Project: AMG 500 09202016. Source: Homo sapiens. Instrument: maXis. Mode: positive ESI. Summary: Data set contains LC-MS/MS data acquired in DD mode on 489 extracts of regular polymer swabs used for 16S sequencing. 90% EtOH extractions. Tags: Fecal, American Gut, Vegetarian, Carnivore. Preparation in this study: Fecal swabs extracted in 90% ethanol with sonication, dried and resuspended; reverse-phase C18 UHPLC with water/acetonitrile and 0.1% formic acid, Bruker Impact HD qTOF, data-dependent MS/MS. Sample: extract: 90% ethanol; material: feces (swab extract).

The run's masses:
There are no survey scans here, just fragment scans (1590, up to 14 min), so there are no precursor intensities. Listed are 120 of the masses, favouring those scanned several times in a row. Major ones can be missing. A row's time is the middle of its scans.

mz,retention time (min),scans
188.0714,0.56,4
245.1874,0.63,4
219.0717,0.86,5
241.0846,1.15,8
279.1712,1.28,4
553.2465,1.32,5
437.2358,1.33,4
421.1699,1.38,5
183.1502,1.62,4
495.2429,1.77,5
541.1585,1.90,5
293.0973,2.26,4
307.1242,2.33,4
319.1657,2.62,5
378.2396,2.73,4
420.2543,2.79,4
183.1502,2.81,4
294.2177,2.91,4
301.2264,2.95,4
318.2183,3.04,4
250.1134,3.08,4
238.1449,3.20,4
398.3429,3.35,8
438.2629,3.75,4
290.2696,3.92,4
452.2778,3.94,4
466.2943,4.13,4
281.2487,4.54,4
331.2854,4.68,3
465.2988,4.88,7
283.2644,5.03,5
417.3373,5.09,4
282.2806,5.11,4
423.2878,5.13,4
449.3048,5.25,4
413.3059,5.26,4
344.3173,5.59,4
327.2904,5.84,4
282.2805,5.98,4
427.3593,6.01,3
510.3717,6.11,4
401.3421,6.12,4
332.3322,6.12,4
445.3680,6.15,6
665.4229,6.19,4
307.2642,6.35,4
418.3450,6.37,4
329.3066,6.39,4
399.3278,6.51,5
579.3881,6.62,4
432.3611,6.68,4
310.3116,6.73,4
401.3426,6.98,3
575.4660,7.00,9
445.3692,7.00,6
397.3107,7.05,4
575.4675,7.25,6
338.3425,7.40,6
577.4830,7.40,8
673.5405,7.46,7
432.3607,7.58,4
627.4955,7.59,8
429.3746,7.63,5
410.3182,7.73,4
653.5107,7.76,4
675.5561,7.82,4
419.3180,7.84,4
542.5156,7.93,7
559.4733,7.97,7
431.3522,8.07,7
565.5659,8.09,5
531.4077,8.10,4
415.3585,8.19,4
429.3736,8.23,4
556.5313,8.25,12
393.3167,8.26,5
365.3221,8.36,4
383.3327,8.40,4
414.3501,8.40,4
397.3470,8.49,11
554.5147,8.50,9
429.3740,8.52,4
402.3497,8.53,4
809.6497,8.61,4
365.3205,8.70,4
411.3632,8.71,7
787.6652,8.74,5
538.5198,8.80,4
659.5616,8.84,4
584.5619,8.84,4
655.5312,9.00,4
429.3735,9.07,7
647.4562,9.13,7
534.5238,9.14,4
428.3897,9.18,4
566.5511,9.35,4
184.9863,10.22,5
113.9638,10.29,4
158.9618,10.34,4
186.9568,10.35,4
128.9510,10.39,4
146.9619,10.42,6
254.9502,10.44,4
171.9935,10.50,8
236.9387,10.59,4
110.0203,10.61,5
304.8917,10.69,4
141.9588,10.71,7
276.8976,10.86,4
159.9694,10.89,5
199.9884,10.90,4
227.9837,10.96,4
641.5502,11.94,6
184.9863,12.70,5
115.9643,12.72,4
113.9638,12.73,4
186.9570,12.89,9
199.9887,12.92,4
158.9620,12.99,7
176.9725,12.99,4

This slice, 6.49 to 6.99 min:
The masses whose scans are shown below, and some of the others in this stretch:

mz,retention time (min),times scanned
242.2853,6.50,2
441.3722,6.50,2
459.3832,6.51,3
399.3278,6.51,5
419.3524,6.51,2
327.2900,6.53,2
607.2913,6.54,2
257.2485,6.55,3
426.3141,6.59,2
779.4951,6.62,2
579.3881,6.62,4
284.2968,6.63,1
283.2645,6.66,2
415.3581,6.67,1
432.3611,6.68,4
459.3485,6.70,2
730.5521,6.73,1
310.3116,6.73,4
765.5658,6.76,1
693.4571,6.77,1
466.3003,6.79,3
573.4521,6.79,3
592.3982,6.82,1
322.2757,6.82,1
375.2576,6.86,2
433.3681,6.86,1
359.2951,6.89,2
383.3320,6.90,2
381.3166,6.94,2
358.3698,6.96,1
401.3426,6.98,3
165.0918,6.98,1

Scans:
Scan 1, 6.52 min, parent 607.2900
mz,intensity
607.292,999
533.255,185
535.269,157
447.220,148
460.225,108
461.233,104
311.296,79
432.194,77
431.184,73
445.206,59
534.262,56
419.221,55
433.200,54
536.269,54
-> C36H39N4O5+; most likely C36H38N4O5 as [M+H]+. No structure assigned. Confidence 0.79. Likely class: Tetrapyrroles and derivatives.
Fragment ions: 419.221 = C27H31O4+ | 431.184 = C27H27O5+ | 433.200 = C27H29O5+ | 445.206 = C29H25N4O+ | 460.225 = C27H30N3O4+ | 533.255 = C33H33N4O3+ loss of C3H6O2 | 534.262 = C33H34N4O3+• | 535.269 = C33H35N4O3+ loss of C3H4O2 | 536.269 = C34H36N2O4+• | 607.292 = C36H39N4O5+ precursor

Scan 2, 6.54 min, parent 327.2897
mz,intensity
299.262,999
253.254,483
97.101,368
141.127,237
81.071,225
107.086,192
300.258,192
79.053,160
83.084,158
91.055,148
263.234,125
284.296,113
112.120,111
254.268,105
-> Ion formula probably C20H39O3+. A better scan would help confirm this.

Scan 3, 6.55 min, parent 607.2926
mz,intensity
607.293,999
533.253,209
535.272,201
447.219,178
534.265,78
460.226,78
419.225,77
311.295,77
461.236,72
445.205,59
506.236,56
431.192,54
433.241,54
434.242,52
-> C36H39N4O5+; most likely C36H38N4O5 as [M+H]+. No structure assigned. Confidence 0.79. Likely class: Tetrapyrroles and derivatives.
Fragment ions: 431.192 = C30H25NO2+• | 445.205 = C29H25N4O+ | 461.236 = C30H29N4O+ | 506.236 = C33H32NO4+ | 533.253 = C33H33N4O3+ loss of C3H6O2 | 534.265 = C35H36NO4+ loss of CH3N3O | 535.272 = C33H35N4O3+ loss of C3H4O2 | 607.293 = C36H39N4O5+ precursor

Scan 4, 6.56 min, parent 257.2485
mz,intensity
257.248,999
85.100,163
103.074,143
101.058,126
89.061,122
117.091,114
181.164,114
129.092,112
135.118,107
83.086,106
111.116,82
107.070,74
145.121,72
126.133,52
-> The ion is C16H33O2+.

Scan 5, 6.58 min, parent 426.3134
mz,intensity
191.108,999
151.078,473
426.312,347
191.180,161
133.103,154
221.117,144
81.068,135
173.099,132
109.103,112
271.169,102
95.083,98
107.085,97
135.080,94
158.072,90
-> Low-mass fragments fit 107.085 C8H11+. Formula: undetermined. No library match.

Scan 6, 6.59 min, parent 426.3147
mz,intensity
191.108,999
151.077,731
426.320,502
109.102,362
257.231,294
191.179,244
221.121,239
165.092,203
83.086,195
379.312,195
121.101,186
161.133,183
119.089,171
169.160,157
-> Low-mass fragments fit 161.133 C12H17+, 109.102 C8H13+, 83.086 C6H11+. Formula: undetermined. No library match.

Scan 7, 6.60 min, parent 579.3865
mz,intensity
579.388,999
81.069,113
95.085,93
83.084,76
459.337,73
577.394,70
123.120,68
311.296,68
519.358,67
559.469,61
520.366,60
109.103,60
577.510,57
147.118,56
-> Low-mass fragments fit 147.118 C11H15+, 95.085 C7H11+, 81.069 C6H9+. Formula: undetermined. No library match.

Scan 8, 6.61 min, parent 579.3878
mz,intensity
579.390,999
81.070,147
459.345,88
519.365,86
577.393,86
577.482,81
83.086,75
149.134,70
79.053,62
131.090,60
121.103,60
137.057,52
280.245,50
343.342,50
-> Neutral losses: C2H4O2 to 519.365. Low-mass fragments fit 121.103 C9H13+, 83.086 C6H11+, 81.070 C6H9+. Formula: undetermined. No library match.

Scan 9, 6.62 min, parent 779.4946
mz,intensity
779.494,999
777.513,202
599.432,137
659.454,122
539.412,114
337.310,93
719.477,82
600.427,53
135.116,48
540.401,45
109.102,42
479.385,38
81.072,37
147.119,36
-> Neutral losses: C2H4O2 to 719.477, C6H12O6 to 599.432. Low-mass fragments fit 109.102 C8H13+. Formula: undetermined. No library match.

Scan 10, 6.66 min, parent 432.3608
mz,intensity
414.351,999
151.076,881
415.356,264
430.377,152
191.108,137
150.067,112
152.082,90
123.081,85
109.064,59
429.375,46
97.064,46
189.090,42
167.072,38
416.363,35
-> Neutral losses: H2O to 414.351. Candidate ion formulas, none certain: C26H46N3O2+, score 0.82. If right, neutral C26H45N3O2, [M+H]+. Under C26H46N3O2+: fragments: 414.351 C26H44N3O+, 191.108 C12H15O2+, 151.076 C9H11O2+, 150.067 C7H8N3O+, 123.081 C8H11O+. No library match.

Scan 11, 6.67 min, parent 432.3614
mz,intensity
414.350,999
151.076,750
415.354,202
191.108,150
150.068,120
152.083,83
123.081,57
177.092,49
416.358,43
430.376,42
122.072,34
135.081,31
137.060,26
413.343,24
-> Neutral losses: H2O to 414.350. Candidate ion formulas, none certain: C26H46N3O2+, score 0.67. If right, neutral C26H45N3O2, [M+H]+. Under C26H46N3O2+: fragment formulas: 414.350 C26H44N3O+, 191.108 C12H15O2+, 177.092 C11H13O2+, 152.083 C7H10N3O+, 151.076 C9H11O2+, 123.081 C8H11O+. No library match.

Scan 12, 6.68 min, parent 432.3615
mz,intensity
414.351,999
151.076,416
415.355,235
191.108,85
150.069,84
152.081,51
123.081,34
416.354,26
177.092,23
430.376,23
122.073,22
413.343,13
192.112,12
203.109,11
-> Neutral losses: H2O to 414.351. Candidate ion formulas, none certain: C26H46N3O2+, score 0.58. If right, neutral C26H45N3O2, [M+H]+. Under C26H46N3O2+: assigned ions: 414.351 C26H44N3O+, 191.108 C12H15O2+, 151.076 C9H11O2+. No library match.

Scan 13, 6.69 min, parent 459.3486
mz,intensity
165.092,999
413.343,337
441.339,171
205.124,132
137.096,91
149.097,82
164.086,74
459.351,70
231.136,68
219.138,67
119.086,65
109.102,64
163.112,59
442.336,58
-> C29H47O4+; most likely C29H46O4 as [M+H]+. No structure assigned. Confidence 0.84. Likely class: Prenol lipids.
Fragment ions: 109.102 = C8H13+ | 119.086 = C9H11+ | 137.096 = C9H13O+ | 149.097 = C10H13O+ | 163.112 = C11H15O+ | 165.092 = C10H13O2+ | 205.124 = C13H17O2+ | 219.138 = C14H19O2+ | 413.343 = C28H45O2+ loss of CH2O2 | 441.339 = C29H45O3+ loss of H2O | 459.351 = C29H47O4+ precursor

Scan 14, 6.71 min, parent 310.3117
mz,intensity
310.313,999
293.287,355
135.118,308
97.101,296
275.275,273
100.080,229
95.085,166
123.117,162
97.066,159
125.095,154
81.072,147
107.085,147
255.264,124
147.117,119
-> The ion is C20H40NO+.

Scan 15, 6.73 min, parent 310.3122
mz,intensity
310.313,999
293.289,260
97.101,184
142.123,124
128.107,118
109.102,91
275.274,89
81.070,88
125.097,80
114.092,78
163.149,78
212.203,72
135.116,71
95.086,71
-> Ion formula probably C20H40NO+. Confidence 0.84.
Fragment ions: 81.070 = C6H9+ | 95.086 = C7H11+ | 97.101 = C7H13+ | 109.102 = C8H13+ | 114.092 = C6H12NO+ | 125.097 = C8H13O+ | 128.107 = C7H14NO+ | 142.123 = C8H16NO+ | 163.149 = C12H19+ | 212.203 = C13H26NO+ loss of C7H14 | 275.274 = C20H35+ loss of H2O + NH3 | 310.313 = C20H40NO+ precursor

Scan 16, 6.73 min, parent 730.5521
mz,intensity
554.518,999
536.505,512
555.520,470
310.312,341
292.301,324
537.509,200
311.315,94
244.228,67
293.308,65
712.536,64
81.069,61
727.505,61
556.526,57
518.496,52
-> [M+H]+ of C40H75NO10; a weak lead is CCCCCCC=CCCCCCCCCCC(O)C(COC1OC(C(=O)O)C(O)C(O)C1O)NC(=O)C(O)CCCCCCCCCCCC or something close to it. Confidence 0.65. Likely class: Sphingolipids.
Fragment ions: 81.069 = C6H9+ | 244.228 = C14H30NO2+ | 292.301 = C20H38N+ | 310.312 = C20H40NO+ | 518.496 = C34H64NO2+ | 536.505 = C34H66NO3+ | 554.518 = C34H68NO4+ | 712.536 = C40H74NO9+ loss of H2O

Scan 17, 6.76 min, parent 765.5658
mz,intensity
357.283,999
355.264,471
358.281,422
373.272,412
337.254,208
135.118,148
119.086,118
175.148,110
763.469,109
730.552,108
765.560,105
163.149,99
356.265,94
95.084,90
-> Low-mass fragments fit 163.149 C12H19+, 119.086 C9H11+. Formula: undetermined. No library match.

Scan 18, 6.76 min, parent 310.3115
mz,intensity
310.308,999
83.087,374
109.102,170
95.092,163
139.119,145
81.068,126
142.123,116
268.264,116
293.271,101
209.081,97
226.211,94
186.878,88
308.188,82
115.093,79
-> Neutral losses: C3H6 to 268.264. Low-mass fragments fit 109.102 C8H13+. Formula: undetermined. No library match.

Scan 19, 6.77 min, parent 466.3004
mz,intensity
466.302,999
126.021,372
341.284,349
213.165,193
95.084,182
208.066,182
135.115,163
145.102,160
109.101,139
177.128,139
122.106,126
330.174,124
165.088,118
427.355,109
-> The ion is C26H44NO4S+.

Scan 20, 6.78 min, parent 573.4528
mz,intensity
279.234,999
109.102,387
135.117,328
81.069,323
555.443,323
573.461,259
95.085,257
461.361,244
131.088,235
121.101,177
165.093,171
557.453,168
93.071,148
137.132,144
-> Ion formula probably C36H61O5+. A better scan would help confirm this. Confidence 0.79.
Fragment ions: 81.069 = C6H9+ | 93.071 = C7H9+ | 109.102 = C8H13+ | 121.101 = C9H13+ | 135.117 = C10H15+ | 137.132 = C10H17+ | 279.234 = C18H31O2+ | 461.361 = C29H49O4+ | 555.443 = C36H59O4+ loss of H2O

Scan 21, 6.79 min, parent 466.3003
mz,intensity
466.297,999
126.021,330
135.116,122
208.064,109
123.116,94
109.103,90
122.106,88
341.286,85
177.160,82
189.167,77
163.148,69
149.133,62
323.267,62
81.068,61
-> The ion is C26H44NO4S+. A better scan would help confirm this.

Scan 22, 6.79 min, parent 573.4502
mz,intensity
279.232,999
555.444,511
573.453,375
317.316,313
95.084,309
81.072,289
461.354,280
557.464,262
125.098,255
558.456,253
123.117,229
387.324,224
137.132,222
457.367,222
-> Ion formula probably C36H61O5+. A better scan would help confirm this.

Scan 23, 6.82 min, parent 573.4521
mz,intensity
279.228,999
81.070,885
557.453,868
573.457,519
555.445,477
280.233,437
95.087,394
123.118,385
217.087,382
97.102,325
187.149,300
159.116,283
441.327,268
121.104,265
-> Ion formula probably C36H61O5+.

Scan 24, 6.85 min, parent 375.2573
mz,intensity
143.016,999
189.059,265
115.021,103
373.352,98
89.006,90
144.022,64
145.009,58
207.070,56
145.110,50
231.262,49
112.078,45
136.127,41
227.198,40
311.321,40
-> Candidate ion formulas, none certain: C20H39O4S+, score 0.28. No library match.

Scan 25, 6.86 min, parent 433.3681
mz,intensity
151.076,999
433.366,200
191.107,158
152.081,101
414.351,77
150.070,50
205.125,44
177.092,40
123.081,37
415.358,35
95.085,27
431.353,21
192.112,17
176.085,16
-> C28H49O3+; most likely C28H48O3 as [M+H]+. No structure assigned. Confidence 0.95.
Fragment ions: 151.076 = C9H11O2+ | 177.092 = C11H13O2+ | 191.107 = C12H15O2+ | 433.366 = C28H49O3+ precursor

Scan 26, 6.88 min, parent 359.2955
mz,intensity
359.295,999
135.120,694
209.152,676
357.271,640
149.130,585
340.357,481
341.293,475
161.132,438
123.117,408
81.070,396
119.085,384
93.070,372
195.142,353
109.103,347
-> The ion is C24H39O2+.

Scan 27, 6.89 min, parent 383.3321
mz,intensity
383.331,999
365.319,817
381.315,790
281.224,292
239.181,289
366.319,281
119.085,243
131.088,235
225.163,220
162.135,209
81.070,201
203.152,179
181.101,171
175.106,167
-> The ion is C27H43O+.

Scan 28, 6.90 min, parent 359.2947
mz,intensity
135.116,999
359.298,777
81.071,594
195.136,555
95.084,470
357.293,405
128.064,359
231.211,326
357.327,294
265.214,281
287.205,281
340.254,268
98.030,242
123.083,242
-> The ion is C24H39O2+. A better scan would help confirm this.

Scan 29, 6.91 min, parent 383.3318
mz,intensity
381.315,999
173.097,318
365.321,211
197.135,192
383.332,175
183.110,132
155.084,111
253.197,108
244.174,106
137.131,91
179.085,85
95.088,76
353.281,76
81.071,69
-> The ion is C27H43O+.

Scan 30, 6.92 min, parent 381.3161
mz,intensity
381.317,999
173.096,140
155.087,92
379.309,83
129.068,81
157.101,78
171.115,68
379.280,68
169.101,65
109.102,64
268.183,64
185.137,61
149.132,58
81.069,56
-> Low-mass fragments fit 157.101 C12H13+, 155.087 C12H11+, 109.102 C8H13+. Formula: undetermined. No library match.

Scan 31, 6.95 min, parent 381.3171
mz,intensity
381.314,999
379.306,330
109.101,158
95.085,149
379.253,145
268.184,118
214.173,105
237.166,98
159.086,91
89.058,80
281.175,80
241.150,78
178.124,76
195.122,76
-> Ion formula probably C27H41O+. This spectrum alone may not be enough to confirm it.

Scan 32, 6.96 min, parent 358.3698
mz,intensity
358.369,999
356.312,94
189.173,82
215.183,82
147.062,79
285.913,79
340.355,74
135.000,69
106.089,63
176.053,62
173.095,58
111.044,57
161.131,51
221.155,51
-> Ion formula probably C22H48NO2+.

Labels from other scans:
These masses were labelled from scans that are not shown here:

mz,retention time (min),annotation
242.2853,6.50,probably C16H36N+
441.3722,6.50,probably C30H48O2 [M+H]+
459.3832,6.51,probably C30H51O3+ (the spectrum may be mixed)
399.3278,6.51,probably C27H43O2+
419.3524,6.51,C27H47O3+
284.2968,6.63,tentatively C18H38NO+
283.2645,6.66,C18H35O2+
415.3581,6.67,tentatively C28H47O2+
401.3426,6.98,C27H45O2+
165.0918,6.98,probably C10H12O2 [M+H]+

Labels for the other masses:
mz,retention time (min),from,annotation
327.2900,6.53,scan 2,tentatively C20H39O3+
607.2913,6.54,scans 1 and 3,probably C36H38N4O5 [M+H]+
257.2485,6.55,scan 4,probably C16H33O2+
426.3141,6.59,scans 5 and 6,unassigned
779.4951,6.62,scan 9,unassigned
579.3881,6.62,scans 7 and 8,unassigned
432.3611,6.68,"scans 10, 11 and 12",unassigned
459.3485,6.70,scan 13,probably C29H46O4 [M+H]+
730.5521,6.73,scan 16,"tentatively CCCCCCC=CCCCCCCCCCC(O)C(COC1OC(C(=O)O)C(O)C(O)C1O)NC(=O)C(O)CCCCCCCCCCCC or an isomer, C40H75NO10 [M+H]+"
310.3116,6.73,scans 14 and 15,probably C20H40NO+
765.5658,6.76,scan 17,unassigned
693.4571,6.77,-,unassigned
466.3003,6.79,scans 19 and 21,probably C26H44NO4S+
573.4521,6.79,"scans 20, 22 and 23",tentatively C36H61O5+
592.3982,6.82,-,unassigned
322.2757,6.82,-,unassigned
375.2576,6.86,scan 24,unassigned
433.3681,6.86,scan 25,probably C28H48O3 [M+H]+
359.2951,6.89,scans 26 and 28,probably C24H39O2+
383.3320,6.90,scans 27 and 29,probably C27H43O+
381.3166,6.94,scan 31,tentatively C27H41O+
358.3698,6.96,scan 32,tentatively C22H48NO2+